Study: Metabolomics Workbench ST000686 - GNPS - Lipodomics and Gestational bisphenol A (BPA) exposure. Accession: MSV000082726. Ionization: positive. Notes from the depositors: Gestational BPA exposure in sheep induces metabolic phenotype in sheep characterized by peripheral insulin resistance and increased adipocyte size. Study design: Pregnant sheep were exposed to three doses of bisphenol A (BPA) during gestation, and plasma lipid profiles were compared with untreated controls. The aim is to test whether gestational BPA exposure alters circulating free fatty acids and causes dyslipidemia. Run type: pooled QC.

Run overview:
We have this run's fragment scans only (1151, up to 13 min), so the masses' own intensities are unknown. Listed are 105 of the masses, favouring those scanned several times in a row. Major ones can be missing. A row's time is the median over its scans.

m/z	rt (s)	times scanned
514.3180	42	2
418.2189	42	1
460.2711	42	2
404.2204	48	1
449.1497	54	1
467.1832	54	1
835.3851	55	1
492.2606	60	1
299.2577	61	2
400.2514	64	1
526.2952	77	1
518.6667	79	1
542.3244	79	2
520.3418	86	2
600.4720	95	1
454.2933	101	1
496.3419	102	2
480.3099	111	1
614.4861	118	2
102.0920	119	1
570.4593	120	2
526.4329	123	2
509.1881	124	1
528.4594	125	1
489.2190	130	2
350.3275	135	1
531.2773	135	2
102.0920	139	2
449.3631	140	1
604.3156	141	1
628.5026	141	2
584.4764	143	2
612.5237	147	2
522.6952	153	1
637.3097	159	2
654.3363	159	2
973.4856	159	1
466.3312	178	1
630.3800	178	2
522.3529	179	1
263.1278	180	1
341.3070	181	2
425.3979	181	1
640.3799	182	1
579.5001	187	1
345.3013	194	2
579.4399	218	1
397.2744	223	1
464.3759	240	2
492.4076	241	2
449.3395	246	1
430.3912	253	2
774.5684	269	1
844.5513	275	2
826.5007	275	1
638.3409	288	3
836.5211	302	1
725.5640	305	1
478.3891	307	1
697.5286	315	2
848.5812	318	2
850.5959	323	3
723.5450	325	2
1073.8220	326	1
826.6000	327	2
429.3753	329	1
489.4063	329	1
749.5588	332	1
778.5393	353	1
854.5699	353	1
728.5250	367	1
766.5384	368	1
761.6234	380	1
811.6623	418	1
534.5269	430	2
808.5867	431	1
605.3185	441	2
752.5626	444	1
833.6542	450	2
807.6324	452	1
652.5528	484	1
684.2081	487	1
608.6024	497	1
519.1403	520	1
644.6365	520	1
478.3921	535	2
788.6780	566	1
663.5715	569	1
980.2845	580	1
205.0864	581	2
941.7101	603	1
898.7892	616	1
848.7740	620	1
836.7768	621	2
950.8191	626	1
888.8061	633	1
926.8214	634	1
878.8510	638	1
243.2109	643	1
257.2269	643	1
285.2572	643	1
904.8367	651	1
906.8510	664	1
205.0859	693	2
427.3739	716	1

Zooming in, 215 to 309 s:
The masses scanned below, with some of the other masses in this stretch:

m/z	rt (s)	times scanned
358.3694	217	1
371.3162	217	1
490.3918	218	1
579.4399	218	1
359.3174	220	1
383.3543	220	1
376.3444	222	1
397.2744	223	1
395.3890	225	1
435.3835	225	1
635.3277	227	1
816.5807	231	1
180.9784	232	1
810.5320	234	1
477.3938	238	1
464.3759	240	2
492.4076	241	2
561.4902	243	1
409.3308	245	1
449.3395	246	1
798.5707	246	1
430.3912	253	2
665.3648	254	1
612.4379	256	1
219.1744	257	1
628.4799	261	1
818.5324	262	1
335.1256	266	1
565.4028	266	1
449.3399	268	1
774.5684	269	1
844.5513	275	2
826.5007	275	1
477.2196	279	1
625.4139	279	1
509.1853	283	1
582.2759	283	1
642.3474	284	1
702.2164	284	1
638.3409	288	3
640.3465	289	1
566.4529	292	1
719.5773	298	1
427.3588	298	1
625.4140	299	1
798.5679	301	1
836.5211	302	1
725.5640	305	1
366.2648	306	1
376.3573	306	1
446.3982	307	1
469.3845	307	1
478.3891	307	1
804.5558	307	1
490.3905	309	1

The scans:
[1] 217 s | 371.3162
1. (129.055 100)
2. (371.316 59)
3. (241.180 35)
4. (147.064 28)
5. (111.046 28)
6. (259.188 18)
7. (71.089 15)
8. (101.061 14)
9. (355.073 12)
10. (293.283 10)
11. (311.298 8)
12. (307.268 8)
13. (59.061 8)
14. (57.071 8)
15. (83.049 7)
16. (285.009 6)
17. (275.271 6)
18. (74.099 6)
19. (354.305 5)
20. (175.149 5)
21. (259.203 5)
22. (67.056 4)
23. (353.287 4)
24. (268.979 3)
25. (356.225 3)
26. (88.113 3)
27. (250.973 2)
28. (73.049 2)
Ion formula C22H43O4+; adduct and structure open. This scan alone may not settle the call.
Fragment ions: 57.071: C4H9+ | 83.049: C5H7O+ | 129.055: C6H9O3+ | 147.064: C6H11O4+ | 241.180: C14H25O3+ | 293.283: C20H37O+ | 371.316: precursor

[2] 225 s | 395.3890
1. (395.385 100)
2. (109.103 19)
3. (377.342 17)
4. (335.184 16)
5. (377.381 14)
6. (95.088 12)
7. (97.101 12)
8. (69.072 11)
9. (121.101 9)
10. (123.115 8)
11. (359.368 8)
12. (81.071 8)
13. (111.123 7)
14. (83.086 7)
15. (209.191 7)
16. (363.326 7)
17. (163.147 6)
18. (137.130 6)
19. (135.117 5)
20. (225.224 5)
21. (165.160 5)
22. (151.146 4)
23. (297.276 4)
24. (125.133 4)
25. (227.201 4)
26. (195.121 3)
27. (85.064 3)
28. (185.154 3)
Mass differences fit 2 H2O to 359.368. Low-mass fragments fit 135.117 C10H15+, 125.133 C9H17+, 121.101 C9H13+, 97.101 C7H13+, 83.086 C6H11+, 81.071 C6H9+. No formula scored well. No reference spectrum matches.

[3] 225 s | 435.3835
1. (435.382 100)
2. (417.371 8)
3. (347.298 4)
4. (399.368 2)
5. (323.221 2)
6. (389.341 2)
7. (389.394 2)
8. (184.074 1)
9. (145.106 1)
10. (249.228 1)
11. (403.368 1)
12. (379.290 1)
Mass differences fit H2O to 417.371, C2H6O to 389.341. No formula scored well. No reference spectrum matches.

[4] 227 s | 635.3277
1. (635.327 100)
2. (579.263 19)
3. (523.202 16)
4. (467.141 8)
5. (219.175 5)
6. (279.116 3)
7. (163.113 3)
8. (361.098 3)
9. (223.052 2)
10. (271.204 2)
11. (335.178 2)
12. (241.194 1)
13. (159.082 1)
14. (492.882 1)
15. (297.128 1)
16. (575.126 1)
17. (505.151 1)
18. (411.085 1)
Mass differences fit C4H8 to 579.263. Low-mass fragments fit 163.113 C11H15O+. No formula scored well. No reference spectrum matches.

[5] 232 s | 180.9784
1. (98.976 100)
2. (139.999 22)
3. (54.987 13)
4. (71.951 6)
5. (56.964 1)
Likely inorganic or metal-containing ion.

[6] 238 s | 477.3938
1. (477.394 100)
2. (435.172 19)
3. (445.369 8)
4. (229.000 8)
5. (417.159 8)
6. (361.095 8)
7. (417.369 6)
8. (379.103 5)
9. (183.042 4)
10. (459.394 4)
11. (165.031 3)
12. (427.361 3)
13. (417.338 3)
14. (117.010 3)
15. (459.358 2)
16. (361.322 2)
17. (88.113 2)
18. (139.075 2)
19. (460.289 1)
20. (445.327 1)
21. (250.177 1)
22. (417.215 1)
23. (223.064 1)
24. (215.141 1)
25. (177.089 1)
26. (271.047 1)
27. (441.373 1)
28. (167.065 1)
Mass differences fit C2H4O2 to 417.369. Low-mass fragments fit 88.113 C5H14N+. No formula scored well. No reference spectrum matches.

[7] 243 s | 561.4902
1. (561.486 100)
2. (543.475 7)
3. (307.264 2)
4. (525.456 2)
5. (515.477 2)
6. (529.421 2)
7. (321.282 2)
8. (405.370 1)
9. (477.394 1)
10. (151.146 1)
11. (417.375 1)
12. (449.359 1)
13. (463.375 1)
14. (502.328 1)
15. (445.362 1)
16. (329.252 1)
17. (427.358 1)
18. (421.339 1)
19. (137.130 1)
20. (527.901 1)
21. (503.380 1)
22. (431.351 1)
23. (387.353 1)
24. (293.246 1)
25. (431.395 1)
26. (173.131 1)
Ion formula probably C36H65O4+.

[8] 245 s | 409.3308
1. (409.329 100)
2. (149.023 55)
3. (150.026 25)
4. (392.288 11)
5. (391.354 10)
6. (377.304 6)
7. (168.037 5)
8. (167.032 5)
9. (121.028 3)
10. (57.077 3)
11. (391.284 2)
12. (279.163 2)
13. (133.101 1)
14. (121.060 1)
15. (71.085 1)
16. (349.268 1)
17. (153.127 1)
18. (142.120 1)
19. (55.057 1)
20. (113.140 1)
Ion formula probably C23H46NaO4+. This ion alone may not settle the call.

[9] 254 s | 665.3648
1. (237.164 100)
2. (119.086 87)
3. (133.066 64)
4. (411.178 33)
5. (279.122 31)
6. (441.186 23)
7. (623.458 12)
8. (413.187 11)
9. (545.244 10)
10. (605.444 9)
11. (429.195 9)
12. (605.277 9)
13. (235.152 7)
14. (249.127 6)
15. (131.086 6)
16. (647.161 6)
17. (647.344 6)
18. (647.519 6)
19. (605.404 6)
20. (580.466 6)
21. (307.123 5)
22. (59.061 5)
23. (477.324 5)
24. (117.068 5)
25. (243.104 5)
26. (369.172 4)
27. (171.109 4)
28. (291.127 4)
Low-mass fragments fit 131.086 C10H11+, 119.086 C9H11+, 59.061 C2H7N2+. No formula scored well. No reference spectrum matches.

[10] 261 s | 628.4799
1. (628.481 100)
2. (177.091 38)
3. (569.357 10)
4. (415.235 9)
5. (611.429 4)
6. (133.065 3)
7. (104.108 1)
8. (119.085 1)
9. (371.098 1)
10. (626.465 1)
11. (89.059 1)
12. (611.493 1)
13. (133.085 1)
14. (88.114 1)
Ranked ion formulas (unconfirmed): C35H66NO8+, score 0.44. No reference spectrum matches.

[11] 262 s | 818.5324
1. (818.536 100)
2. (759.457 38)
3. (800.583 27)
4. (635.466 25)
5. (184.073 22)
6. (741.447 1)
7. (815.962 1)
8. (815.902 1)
Tentatively the lipid PC 36:5;O (C44H78NO9P, [M+Na]+). This ion alone may not settle the call.
Fragment ions: 759.457: C41H69NaO9P+ | 818.536: precursor

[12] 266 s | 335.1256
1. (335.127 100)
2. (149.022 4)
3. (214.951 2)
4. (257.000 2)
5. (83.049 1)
[M+Na]+ of C19H20O4; probably Benzyl butyl phthalate, CCCCOC(=O)c1ccccc1C(=O)OCc1ccccc1 or a near isomer. This ion alone may not settle the call.
Fragment ions: 83.049: C5H7O+ | 149.022: C6H6NaO3+ | 335.127: precursor

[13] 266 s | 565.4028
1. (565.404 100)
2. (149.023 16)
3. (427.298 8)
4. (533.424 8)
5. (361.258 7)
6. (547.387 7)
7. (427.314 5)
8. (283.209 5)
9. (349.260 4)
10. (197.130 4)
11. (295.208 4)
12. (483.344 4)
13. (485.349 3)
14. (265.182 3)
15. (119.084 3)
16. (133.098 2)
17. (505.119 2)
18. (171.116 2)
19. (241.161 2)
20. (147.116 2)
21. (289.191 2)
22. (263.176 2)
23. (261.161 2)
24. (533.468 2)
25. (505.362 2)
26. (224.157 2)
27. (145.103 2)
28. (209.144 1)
Low-mass fragments fit 171.116 C13H15+. No formula scored well. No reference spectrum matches.

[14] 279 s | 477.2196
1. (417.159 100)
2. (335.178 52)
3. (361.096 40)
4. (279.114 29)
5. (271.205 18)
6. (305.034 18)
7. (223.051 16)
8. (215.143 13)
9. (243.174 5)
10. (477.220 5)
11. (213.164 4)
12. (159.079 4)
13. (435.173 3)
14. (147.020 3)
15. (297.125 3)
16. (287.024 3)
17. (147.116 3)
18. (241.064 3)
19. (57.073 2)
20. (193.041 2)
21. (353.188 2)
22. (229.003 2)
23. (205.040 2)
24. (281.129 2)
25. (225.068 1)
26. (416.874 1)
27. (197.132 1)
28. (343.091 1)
Ranked ion formulas (unconfirmed): C31H29N2O3+, score 0.10. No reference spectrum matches.

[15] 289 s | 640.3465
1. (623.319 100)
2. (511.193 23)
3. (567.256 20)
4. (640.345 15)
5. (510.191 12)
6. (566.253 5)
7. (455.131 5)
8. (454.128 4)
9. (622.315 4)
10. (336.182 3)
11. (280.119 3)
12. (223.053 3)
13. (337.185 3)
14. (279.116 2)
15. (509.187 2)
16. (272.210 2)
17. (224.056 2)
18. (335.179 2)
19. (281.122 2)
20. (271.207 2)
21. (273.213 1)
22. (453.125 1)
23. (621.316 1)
Mass differences fit NH3 to 623.319. No formula scored well. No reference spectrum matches.

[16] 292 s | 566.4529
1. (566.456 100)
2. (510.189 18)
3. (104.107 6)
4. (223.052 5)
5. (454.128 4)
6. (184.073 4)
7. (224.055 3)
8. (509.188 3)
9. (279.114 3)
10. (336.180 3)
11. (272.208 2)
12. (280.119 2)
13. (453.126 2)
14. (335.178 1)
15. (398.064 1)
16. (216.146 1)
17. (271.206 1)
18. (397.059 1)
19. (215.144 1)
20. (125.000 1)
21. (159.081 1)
Ion formula probably C30H65NO6P+.

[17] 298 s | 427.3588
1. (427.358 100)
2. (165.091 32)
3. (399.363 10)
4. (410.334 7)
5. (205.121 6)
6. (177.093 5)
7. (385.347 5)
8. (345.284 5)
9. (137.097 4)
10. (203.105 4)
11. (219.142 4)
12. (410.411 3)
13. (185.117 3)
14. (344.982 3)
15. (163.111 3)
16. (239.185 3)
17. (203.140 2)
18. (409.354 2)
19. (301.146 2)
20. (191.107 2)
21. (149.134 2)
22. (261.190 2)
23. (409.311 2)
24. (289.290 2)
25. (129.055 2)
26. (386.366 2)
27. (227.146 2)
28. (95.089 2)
Ion C29H47O2+, likely [M+H]+ of C29H46O2; structure open.
Fragment ions: 137.097: C9H13O+ | 163.111: C11H15O+ | 165.091: C10H13O2+ | 191.107: C12H15O2+ | 205.121: C13H17O2+ | 289.290: C21H37+ | 385.347: C27H45O+ | 399.363: C28H47O+ | 427.358: precursor
Ranked candidates for C29H46O2 [M+H]+: CC(C)=CCCC(C)=CCCC(C)CCCC1(C)CCc2c(C)c(O)c(C)c(C)c2O1, p=23% | Cc1c(C)c2c(c(C)c1O)CCC(C)(CCCC(C)CC=CC(C)C=CCC(C)C)O2, p=23% | C=CC(C(C)CCC=C(C)CCCC(C)C)C1(C)CCc2c(C)c(O)c(C)c(C)c2O1, p=5% | not listed, p=49%

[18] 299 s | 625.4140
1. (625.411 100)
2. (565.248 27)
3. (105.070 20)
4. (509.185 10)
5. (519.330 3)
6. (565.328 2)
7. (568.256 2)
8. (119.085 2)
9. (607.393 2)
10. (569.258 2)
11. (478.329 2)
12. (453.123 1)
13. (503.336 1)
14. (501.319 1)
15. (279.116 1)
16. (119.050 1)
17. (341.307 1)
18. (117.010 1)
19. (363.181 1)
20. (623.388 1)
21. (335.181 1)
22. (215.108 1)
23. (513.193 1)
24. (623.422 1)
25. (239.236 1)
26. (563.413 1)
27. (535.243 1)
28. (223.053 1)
Low-mass fragments fit 119.085 C9H11+, 105.070 C8H9+. No formula scored well. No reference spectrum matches.

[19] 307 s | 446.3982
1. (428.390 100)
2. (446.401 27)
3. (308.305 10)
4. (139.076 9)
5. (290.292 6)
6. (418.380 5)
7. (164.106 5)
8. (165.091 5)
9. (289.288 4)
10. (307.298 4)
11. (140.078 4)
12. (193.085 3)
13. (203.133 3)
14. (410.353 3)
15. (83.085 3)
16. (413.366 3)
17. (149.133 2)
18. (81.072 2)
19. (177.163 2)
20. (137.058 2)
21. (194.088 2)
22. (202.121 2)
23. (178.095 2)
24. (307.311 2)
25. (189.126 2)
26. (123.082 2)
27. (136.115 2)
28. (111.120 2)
Ion formula probably C29H52NO2+. This scan alone may not settle the call.
Fragment ions: 139.076: C8H11O2+ | 165.091: C10H13O2+ | 289.288: C21H37+ | 428.390: C29H50NO+ | 446.401: precursor

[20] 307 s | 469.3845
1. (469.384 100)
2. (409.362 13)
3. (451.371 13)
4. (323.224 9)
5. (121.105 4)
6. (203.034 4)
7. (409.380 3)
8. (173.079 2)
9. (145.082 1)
Mass differences fit H2O to 451.371, C2H4O2 to 409.362. No formula scored well. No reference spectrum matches.

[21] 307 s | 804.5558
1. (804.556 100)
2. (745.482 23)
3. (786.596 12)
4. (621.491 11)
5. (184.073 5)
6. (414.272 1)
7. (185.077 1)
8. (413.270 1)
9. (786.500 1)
Ion formula probably C44H80NNaO8P+.
Fragment ions: 414.272: C20H42NNaO4P+ | 621.491: C41H65O4+ | 745.482: C41H71NaO8P+ | 804.556: precursor

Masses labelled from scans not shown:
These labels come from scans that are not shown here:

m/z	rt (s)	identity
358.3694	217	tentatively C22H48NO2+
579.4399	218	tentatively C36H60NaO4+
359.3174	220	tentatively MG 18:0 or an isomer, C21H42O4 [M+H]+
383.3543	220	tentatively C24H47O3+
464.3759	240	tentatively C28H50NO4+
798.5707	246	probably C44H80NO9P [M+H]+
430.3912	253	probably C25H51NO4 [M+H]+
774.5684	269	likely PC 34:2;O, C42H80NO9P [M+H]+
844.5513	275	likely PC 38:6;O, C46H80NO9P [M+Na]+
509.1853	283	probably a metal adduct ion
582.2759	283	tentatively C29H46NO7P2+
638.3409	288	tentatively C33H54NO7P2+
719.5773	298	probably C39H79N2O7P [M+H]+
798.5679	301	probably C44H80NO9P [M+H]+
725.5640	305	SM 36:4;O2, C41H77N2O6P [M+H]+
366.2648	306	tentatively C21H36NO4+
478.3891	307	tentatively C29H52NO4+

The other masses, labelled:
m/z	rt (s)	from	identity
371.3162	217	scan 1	probably C22H43O4+
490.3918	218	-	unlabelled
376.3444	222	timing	probably [M+NH4]+ of the molecule that gives 359.3174 (tentatively MG 18:0 or an isomer)
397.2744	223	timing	probably [M+K]+ of the molecule that gives 359.3174 (tentatively MG 18:0 or an isomer)
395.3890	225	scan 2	unlabelled
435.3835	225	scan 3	unlabelled
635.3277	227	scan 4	unlabelled
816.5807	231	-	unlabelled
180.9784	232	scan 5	probably an inorganic or metal-containing ion
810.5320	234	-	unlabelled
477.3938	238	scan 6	unlabelled
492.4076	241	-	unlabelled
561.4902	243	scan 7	tentatively C36H65O4+
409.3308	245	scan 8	tentatively C23H46NaO4+
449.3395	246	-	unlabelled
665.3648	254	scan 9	unlabelled
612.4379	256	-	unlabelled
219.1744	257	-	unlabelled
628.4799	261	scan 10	unlabelled
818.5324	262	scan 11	tentatively PC 36:5;O, C44H78NO9P [M+Na]+
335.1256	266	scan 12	likely Benzyl butyl phthalate or an isomer, C19H20O4 [M+Na]+, usually a lab contaminant
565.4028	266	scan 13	unlabelled
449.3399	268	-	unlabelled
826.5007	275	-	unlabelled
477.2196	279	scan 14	unlabelled
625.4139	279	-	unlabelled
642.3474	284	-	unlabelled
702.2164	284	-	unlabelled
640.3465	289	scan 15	unlabelled
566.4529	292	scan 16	tentatively C30H65NO6P+
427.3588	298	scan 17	probably C29H46O2 [M+H]+
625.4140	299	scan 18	unlabelled
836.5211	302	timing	probably [M+K]+ of the molecule that gives 798.5679 (C44H80NO9P)
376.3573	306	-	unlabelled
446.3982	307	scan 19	tentatively C29H52NO2+
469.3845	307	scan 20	unlabelled
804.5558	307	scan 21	tentatively C44H80NNaO8P+
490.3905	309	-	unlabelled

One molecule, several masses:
- At 220 s, 3 masses probably come from one molecule, tentatively MG 18:0 or an isomer (C21H42O4): 359.3174 [M+H]+, 376.3444 [M+NH4]+ and 397.2744 [M+K]+.
- At 301 s, 2 masses probably come from one molecule, C44H80NO9P: 798.5679 [M+H]+ and 836.5211 [M+K]+.